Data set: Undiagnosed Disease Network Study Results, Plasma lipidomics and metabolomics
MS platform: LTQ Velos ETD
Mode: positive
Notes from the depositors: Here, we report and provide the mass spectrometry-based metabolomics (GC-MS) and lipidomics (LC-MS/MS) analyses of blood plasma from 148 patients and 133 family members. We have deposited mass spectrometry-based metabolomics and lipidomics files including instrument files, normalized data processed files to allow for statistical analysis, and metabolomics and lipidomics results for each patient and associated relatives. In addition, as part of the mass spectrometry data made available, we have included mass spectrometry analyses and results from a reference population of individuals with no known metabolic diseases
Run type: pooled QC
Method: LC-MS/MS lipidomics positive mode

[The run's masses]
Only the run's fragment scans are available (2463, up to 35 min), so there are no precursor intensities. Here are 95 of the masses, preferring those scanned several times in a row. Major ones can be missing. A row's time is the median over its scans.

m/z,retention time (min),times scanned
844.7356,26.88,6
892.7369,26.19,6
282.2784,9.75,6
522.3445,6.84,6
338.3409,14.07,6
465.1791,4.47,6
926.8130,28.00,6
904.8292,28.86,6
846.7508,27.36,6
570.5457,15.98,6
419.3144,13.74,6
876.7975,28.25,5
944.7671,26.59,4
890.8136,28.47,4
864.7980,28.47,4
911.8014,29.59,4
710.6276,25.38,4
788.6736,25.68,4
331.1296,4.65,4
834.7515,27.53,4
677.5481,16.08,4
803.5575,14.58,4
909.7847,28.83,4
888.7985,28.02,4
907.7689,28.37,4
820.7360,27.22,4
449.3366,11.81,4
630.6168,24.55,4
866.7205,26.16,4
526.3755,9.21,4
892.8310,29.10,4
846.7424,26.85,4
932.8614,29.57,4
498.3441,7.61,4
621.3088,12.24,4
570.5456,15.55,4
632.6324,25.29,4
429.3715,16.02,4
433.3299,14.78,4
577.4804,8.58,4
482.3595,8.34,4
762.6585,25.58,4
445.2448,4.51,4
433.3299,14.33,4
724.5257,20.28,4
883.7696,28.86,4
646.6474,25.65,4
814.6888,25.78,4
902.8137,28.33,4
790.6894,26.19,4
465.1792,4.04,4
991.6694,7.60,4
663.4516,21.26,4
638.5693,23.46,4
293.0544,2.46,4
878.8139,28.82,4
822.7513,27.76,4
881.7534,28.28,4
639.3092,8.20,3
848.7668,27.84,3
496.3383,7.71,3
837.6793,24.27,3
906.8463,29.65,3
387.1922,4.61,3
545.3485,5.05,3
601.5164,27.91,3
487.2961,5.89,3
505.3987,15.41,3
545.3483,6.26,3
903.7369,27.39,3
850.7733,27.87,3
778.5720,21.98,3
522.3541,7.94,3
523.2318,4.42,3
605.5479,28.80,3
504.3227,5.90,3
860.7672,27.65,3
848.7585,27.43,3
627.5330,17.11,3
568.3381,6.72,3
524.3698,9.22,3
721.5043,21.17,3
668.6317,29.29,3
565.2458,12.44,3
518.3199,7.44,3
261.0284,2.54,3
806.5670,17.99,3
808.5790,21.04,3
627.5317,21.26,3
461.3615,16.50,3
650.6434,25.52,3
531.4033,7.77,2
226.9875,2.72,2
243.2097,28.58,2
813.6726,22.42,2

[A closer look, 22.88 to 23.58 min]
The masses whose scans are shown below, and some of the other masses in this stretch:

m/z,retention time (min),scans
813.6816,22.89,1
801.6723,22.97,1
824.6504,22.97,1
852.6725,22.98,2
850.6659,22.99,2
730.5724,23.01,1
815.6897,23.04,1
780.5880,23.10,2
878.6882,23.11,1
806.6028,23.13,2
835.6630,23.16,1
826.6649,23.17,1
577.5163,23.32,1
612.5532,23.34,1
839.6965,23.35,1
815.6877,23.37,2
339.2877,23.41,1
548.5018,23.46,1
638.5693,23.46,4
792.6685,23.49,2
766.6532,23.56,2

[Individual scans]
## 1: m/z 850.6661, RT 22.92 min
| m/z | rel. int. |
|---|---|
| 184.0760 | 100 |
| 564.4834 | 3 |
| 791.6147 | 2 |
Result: Likely the lipid PC O-42:5 (C50H92NO7P, [M+H]+). A better scan would help confirm this. Estimated probability 0.75.
Annotated peaks:
- 184.0760 C12H10NO+

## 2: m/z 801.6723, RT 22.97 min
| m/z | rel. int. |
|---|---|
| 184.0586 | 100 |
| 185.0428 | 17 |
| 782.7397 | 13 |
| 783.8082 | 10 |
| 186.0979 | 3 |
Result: Best ion formula, uncertain: C46H92N2O6P+. What was isolated is the M+2 isotope of that ion.

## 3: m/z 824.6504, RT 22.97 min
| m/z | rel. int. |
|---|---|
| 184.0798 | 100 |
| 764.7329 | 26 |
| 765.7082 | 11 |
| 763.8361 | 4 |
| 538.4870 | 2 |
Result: Best ion formula, uncertain: C48H91NO7P+. A better scan would help confirm this.

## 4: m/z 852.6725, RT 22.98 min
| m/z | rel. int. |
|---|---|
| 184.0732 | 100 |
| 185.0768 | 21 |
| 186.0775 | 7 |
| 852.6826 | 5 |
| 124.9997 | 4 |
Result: Likely the lipid PC O-42:5 (C50H92NO7P, [M+H]+). What was isolated is the M+2 isotope of that ion. Estimated probability 0.75.

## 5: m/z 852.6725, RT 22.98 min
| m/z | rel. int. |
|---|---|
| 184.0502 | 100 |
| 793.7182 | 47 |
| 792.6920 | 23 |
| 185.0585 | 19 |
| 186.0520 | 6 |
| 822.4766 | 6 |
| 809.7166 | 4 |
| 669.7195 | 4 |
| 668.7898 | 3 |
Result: Best ion formula, uncertain: C50H93NO7P+. What was isolated is the M+2 isotope of that ion.

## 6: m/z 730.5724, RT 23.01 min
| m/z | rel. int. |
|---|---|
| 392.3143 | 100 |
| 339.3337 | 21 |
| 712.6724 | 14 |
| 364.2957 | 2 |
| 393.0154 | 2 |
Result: The ion is C41H81NO7P+. Estimated probability 0.95. Likely class: Glycerophospholipids. A better scan would help confirm this.
Annotated peaks:
- 392.3143 C24H42NO3+

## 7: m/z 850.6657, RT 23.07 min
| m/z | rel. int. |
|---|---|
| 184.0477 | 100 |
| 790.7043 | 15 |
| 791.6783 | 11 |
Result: Best ion formula, uncertain: C50H93NO7P+. A better scan would help confirm this.

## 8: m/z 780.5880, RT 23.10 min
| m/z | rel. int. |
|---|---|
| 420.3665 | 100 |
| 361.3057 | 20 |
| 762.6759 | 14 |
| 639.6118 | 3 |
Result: Best ion formula, uncertain: C45H83NO7P+. A better scan would help confirm this.

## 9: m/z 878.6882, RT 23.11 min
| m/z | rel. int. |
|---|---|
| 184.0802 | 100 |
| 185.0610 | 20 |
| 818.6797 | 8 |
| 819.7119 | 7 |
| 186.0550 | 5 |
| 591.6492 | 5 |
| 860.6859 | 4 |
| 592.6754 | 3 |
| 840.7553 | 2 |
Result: Best ion formula, uncertain: C52H95NO7P+. What was isolated is the M+2 isotope of that ion.

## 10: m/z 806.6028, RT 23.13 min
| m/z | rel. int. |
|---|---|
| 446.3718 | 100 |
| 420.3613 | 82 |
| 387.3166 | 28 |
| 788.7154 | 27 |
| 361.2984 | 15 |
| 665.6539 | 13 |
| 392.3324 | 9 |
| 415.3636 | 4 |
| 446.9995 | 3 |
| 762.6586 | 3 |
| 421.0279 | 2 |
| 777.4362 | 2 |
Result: The ion is C47H85NO7P+. A better scan would help confirm this.

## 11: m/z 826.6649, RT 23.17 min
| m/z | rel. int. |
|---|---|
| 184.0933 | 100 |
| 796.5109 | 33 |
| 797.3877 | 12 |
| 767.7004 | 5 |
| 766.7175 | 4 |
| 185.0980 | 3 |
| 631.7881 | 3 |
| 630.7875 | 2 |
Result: Best ion formula, uncertain: C48H93NO7P+. A better scan would help confirm this.

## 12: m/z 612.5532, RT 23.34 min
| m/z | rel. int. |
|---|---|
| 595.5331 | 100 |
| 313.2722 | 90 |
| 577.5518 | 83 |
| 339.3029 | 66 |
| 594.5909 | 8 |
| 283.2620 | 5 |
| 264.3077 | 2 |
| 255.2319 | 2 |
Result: The ion is C37H74NO5+. A better scan would help confirm this.

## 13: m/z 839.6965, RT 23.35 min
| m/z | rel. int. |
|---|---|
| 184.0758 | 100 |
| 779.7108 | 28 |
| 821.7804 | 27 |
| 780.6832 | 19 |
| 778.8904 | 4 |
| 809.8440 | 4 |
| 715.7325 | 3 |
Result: Tentatively the lipid SM 44:3;O2 (C49H95N2O6P, [M+H]+). Estimated probability 0.60.
Annotated peaks:
- 184.0758 C12H10NO+

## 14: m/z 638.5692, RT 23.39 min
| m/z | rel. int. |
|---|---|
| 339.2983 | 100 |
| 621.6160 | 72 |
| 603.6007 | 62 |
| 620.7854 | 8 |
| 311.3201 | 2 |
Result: Best ion formula, uncertain: C39H76NO5+. A better scan would help confirm this. Much of the strong signal is not assigned to this ion.

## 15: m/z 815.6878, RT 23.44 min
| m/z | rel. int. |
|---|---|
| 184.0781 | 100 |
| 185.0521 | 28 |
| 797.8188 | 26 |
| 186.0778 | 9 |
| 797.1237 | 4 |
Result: Best ion formula, uncertain: C47H94N2O6P+. What was isolated is the M+2 isotope of that ion.

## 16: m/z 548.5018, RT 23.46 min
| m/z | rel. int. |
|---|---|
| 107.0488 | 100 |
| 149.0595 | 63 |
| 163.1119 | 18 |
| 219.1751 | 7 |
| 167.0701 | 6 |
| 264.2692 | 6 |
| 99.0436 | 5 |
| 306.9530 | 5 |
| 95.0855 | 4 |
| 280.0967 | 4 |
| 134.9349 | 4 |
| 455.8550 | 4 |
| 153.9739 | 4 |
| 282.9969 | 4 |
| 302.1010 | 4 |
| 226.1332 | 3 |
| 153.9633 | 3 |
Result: Likely Irganox 1076, CCCCCCCCCCCCCCCCCCOC(=O)CCc1cc(C(C)(C)C)c(O)c(C(C)(C)C)c1 or a close isomer (C35H62O3, [M+NH4]+). Estimated probability 0.79. Likely class: Fatty Acyls.
Annotated peaks:
- 167.0701 C9H11O3+
- 163.1119 C11H15O+
- 149.0595 C9H9O2+
- 107.0488 C7H7O+
- 99.0436 C5H7O2+
- 95.0855 C7H11+

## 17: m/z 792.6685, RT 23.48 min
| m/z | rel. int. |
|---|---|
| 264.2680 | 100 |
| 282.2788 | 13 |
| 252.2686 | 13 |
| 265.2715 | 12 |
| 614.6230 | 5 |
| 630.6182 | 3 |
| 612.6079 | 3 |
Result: Likely the lipid HexCer 42:2;O2 (C48H91NO8, [M+H-H2O]+). Estimated probability 0.81.
Annotated peaks:
- 614.6230 C42H80NO+ loss of C6H10O6
- 282.2788 C18H36NO+
- 264.2680 C18H34N+
- 252.2686 C17H34N+

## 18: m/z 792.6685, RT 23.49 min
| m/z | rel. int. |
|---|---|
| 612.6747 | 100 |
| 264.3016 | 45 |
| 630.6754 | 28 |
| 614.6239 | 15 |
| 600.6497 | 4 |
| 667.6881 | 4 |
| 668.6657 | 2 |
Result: The ion is C48H90NO7+. A better scan would help confirm this.

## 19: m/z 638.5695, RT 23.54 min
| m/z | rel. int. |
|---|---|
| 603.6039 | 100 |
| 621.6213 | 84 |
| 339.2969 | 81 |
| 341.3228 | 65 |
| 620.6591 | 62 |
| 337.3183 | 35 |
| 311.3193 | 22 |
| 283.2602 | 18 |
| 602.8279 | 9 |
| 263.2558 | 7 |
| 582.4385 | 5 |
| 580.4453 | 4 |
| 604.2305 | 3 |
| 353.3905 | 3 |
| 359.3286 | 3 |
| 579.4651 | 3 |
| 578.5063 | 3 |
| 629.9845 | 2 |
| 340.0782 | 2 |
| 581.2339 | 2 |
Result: Best ion formula, uncertain: C39H76NO5+. Much of the strong signal is not assigned to this ion.

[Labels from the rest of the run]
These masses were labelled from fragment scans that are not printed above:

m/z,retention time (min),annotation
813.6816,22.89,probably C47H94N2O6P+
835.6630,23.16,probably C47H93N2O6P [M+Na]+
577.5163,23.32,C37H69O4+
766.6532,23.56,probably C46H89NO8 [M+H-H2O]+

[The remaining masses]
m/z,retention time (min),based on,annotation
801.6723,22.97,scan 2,perhaps an isotope peak of C46H92N2O6P+
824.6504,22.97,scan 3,tentatively C48H91NO7P+
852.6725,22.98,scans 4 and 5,perhaps an isotope peak of C50H93NO7P+
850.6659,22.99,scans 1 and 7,"likely PC O-42:5, C50H92NO7P [M+H]+"
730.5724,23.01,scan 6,probably C41H81NO7P+
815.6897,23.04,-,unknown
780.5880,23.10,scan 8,tentatively C45H83NO7P+
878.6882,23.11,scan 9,perhaps an isotope peak of C52H95NO7P+
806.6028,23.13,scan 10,probably C47H85NO7P+
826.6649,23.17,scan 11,tentatively C48H93NO7P+
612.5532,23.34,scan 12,probably C37H74NO5+
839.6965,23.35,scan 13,"tentatively SM 44:3;O2, C49H95N2O6P [M+H]+"
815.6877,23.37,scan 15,perhaps an isotope peak of C47H94N2O6P+
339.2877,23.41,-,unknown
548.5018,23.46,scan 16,"likely Irganox 1076 or an isomer, C35H62O3 [M+NH4]+, usually a lab contaminant"
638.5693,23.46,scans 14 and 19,tentatively C39H76NO5+ (the spectrum may be mixed)
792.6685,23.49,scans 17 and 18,"likely HexCer 42:2;O2, C48H91NO8 [M+H-H2O]+"